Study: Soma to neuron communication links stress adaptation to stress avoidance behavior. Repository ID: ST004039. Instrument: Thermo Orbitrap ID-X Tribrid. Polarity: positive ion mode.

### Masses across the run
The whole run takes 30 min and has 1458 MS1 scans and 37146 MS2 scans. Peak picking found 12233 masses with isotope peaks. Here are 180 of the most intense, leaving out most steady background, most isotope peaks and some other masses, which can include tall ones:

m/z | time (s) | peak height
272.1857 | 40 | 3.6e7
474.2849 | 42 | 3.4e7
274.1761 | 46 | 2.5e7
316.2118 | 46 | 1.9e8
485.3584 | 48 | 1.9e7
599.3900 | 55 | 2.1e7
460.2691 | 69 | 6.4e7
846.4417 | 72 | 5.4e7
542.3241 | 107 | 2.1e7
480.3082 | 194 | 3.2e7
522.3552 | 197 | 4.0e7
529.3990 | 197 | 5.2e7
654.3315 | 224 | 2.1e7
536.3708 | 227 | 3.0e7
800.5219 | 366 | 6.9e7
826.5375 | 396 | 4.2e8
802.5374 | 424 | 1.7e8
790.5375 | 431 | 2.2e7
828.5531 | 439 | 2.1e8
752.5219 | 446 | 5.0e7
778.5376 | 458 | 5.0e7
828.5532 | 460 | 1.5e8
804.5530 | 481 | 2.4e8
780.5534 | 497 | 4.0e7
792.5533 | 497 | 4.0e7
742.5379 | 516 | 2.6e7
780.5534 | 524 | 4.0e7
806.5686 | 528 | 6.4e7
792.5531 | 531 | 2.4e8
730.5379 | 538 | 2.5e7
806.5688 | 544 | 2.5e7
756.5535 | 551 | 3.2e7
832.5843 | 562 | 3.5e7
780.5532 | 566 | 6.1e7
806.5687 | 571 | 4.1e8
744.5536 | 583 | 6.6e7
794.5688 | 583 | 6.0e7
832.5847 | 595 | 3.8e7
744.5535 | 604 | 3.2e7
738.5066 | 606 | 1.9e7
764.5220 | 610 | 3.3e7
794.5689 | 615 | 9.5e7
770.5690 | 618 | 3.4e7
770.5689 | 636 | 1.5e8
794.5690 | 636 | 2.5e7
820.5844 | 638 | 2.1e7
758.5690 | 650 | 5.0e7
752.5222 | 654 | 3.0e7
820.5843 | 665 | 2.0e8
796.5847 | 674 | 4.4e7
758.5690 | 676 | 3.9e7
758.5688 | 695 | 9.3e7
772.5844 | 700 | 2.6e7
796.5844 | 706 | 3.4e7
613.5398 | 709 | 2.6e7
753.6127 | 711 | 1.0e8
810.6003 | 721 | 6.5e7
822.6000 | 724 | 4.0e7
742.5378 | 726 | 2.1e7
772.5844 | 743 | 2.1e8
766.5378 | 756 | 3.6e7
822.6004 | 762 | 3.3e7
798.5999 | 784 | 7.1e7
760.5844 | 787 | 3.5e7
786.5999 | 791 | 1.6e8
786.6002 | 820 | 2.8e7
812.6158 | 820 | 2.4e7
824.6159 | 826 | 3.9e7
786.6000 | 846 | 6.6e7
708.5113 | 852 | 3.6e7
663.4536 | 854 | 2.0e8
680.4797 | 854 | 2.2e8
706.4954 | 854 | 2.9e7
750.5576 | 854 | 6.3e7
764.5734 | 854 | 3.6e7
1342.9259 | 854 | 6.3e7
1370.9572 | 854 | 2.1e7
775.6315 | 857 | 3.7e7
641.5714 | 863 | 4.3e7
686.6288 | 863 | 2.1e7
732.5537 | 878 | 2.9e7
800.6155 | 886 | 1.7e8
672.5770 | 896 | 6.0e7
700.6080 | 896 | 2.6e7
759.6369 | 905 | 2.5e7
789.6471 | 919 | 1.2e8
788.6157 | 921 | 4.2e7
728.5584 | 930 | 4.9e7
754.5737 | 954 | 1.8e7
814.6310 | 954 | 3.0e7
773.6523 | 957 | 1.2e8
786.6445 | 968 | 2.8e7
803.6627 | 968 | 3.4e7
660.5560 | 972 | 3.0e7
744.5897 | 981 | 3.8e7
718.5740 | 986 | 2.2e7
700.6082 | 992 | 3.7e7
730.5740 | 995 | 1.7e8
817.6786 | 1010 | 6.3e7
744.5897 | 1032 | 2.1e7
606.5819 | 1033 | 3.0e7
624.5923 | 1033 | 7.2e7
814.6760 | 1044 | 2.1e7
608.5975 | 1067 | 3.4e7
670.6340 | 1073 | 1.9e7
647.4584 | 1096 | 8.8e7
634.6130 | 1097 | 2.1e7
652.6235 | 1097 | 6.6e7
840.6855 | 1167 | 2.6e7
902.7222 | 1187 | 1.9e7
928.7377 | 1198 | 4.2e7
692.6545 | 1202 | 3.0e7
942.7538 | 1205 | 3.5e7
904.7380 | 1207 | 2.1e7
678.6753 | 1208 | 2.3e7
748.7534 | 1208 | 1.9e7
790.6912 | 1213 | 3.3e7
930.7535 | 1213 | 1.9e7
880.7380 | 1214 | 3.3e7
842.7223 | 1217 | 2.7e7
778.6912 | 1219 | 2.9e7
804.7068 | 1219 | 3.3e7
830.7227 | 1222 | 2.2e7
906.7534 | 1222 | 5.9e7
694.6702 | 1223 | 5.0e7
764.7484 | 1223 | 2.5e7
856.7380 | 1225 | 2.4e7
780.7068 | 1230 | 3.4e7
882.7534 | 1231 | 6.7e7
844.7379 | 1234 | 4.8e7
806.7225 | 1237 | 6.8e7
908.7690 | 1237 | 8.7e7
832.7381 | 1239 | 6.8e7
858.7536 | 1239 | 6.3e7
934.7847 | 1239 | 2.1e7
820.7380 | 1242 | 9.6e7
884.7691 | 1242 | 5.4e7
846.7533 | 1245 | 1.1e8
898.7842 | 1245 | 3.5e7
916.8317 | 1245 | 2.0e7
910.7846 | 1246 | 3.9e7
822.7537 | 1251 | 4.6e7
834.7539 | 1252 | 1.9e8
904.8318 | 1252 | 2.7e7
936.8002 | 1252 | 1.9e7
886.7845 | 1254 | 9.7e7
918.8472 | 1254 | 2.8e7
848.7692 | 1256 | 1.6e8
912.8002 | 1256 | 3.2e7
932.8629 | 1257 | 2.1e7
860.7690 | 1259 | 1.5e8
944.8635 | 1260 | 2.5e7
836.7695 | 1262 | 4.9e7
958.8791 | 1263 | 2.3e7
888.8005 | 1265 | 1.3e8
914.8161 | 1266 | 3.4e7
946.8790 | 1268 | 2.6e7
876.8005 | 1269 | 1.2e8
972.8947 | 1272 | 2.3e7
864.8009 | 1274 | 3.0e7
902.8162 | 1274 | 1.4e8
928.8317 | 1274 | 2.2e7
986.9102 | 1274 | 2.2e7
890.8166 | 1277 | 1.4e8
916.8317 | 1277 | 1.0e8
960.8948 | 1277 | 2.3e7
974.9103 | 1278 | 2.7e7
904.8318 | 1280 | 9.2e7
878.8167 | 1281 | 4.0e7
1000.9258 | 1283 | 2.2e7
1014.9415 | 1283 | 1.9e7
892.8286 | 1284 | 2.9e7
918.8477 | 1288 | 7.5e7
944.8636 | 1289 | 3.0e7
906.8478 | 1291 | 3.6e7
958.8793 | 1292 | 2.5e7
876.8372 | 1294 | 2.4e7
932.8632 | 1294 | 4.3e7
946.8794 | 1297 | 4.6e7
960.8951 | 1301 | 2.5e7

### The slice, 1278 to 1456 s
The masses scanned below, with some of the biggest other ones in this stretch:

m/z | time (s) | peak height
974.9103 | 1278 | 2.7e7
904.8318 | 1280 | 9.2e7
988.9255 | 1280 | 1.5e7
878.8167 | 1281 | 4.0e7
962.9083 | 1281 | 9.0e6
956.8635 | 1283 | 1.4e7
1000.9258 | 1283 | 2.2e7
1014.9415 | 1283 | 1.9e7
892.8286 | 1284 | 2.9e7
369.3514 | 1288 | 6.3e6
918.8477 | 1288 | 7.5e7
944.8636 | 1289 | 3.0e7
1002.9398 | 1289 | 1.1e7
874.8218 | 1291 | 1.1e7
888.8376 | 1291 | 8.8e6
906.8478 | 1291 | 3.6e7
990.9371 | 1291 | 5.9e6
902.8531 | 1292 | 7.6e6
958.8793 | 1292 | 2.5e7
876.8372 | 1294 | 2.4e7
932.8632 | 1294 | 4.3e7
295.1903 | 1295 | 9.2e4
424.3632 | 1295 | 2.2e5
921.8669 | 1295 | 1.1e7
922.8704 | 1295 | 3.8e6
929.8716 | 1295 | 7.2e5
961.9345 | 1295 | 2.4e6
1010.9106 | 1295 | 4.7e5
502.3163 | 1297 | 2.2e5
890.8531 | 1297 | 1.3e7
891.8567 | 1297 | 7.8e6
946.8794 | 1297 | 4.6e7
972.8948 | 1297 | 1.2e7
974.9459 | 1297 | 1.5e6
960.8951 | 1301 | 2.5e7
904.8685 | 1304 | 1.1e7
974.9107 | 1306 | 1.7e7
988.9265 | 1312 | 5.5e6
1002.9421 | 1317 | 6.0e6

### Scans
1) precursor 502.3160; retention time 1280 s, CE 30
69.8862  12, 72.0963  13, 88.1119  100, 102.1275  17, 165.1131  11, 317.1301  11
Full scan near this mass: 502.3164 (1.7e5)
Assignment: Small ions: 165.1131 C8H13N4+, 102.1275 C6H16N+, 88.1119 C5H14N+. Formula: undetermined. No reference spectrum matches.

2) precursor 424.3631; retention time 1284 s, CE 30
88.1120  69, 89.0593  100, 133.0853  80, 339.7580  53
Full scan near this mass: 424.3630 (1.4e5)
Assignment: Ion formula probably C22H50NO6+. Confidence 0.62.

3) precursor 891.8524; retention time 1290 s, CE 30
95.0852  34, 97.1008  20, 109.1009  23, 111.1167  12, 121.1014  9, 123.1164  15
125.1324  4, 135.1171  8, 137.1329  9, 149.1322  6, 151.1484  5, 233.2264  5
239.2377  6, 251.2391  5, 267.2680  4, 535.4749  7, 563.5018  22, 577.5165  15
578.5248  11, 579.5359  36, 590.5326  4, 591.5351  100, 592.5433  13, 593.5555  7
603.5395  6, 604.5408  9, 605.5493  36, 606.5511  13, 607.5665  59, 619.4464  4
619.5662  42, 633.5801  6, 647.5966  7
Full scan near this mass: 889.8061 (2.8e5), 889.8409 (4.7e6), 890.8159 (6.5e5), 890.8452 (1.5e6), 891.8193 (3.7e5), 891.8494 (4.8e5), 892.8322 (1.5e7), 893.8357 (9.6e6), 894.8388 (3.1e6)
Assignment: Small ions: 123.1164 C9H15+, 111.1167 C8H15+, 109.1009 C8H13+, 97.1008 C7H13+, 95.0852 C7H11+. Formula: undetermined. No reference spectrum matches.

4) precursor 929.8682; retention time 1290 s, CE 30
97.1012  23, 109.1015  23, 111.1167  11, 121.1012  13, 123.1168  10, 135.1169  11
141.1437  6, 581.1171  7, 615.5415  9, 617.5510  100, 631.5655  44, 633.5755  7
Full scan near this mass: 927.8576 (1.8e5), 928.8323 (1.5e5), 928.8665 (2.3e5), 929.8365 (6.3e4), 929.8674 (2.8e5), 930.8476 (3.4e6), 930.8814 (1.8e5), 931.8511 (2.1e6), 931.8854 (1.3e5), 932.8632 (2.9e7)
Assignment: Small ions: 135.1169 C10H15+, 123.1168 C9H15+, 121.1012 C9H13+, 111.1167 C8H15+, 97.1012 C7H13+. Formula: undetermined. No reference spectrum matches.

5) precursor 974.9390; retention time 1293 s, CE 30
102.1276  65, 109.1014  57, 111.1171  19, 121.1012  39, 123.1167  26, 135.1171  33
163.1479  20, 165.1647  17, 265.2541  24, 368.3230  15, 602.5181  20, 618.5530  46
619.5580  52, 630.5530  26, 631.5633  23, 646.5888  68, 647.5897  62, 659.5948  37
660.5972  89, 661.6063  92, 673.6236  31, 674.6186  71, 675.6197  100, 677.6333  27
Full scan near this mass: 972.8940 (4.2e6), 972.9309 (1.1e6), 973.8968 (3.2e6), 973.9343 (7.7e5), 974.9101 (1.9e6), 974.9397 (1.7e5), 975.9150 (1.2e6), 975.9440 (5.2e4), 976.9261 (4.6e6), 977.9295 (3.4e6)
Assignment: Small ions: 163.1479 C12H19+, 123.1167 C9H15+, 121.1012 C9H13+, 109.1014 C8H13+, 102.1276 C6H16N+. Formula: undetermined. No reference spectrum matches. The spectrum may be mixed.

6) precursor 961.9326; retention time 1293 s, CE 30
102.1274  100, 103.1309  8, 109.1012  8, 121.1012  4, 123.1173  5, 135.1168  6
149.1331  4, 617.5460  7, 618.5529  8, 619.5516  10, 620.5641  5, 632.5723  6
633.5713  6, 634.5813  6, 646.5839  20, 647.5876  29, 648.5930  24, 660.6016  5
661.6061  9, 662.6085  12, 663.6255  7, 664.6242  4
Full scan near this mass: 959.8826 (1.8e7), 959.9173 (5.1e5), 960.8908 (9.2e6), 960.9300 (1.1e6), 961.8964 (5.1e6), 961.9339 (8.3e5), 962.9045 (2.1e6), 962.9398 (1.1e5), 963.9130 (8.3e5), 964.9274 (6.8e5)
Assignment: Small ions: 135.1168 C10H15+, 109.1012 C8H13+, 102.1274 C6H16N+. Formula: undetermined. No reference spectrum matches. The spectrum may be mixed.

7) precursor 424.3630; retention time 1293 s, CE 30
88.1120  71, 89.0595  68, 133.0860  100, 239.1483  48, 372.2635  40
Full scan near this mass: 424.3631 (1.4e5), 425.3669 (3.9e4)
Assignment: Composition C22H50NO6+; not identified further. Confidence 0.91. Likely class: Organooxygen compounds.

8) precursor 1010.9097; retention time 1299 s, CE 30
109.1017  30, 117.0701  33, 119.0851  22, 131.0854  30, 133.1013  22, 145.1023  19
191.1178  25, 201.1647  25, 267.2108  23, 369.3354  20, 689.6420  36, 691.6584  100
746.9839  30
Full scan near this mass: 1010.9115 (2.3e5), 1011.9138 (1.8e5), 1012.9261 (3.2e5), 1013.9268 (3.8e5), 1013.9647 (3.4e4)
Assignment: C65H120NO6+; most likely C65H116O6 as [M+NH4]+. No structure assigned. Confidence 1.00. Likely class: Glycerolipids.

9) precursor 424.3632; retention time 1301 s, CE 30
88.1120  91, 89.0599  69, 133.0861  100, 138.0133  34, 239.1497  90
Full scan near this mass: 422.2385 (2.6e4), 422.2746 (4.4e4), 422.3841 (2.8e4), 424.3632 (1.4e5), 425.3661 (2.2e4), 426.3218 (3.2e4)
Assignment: Composition C22H50NO6+; not identified further. Confidence 0.90. Likely class: Organooxygen compounds.

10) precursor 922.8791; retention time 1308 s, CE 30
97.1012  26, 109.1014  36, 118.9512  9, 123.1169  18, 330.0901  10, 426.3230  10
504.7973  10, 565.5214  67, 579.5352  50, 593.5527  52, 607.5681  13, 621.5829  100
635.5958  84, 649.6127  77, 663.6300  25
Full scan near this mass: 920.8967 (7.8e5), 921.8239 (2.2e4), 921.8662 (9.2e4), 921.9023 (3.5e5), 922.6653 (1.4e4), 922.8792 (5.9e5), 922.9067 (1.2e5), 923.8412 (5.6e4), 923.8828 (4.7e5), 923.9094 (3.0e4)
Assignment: triacylglycerol; TG 55:0; C58H112O6; [M+NH4]+.

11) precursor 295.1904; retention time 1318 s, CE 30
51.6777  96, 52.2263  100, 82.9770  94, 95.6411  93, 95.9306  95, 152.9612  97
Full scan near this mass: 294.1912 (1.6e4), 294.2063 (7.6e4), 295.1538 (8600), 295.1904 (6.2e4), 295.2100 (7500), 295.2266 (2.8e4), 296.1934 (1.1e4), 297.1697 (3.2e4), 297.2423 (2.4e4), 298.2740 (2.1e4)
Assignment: Ion formula probably C17H27O4+. May be an in-source fragment. Much of the strong signal is not assigned to this ion.

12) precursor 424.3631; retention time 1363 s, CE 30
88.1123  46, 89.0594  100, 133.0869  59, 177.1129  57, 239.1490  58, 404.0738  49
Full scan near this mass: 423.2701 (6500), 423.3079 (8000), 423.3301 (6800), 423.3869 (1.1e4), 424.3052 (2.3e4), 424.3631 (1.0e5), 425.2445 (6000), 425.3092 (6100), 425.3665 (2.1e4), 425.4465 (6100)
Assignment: Composition C22H50NO6+; not identified further. Confidence 0.98. Likely class: Organooxygen compounds.

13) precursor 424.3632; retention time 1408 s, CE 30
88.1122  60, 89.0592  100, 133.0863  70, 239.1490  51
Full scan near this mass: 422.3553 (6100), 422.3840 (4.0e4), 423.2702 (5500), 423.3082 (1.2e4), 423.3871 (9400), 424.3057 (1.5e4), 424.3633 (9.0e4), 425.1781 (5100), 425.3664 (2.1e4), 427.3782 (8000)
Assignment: Composition C22H50NO6+; not identified further. Confidence 0.98. Likely class: Organooxygen compounds.

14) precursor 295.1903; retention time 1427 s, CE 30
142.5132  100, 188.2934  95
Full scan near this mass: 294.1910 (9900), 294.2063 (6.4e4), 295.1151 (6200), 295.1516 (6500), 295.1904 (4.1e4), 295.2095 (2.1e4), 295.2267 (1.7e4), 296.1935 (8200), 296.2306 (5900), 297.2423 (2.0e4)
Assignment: Ion formula probably C17H27O4+. A better scan would help confirm this. Much of the strong signal is not assigned to this ion. The spectrum may be mixed.

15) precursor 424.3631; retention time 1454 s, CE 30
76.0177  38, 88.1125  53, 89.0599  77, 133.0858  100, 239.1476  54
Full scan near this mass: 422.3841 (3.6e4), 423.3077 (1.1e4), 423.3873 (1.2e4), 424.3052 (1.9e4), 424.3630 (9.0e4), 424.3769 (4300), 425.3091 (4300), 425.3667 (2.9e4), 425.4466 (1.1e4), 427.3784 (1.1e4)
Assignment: Composition C22H50NO6+; not identified further. Confidence 0.93. Likely class: Organooxygen compounds.

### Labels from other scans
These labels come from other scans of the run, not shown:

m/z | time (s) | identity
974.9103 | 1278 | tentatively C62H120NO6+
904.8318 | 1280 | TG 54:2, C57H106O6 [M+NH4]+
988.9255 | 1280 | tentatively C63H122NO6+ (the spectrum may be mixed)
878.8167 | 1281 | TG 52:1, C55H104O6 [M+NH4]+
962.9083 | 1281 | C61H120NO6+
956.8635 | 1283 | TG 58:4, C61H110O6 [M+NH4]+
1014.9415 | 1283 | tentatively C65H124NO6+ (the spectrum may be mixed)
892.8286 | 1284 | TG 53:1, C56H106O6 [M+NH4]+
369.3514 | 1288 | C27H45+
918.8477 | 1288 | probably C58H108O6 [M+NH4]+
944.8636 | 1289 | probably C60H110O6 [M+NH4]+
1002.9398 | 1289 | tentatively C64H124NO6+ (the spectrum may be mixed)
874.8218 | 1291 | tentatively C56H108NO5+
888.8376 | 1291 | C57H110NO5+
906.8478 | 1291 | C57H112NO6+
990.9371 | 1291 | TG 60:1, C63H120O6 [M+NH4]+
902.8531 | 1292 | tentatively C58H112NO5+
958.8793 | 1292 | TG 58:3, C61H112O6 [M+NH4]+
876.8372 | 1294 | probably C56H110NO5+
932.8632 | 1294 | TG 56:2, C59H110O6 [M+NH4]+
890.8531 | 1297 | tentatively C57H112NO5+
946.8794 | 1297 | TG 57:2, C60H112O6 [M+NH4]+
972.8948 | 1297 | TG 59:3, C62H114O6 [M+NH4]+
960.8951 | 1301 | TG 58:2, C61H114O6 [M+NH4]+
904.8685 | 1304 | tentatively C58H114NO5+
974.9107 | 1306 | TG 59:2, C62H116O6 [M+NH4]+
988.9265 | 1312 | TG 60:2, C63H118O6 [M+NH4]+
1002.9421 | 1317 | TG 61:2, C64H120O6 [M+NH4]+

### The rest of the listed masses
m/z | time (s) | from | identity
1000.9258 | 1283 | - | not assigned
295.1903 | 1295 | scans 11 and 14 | tentatively C17H27O4+ (the spectrum may be mixed)
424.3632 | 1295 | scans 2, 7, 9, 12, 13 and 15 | tentatively C22H50NO6+
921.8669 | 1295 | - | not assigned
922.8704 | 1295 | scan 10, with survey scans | probably an isotope peak of 921.8669, and not the ion that its scan alone suggests
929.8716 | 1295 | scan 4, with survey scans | probably an isotope peak of 928.8685
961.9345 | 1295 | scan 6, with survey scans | probably an isotope peak of 960.9309
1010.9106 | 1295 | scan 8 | probably C65H116O6 [M+NH4]+
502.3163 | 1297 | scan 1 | not assigned
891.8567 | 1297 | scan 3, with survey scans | probably an isotope peak of 890.8531
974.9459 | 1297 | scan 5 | not assigned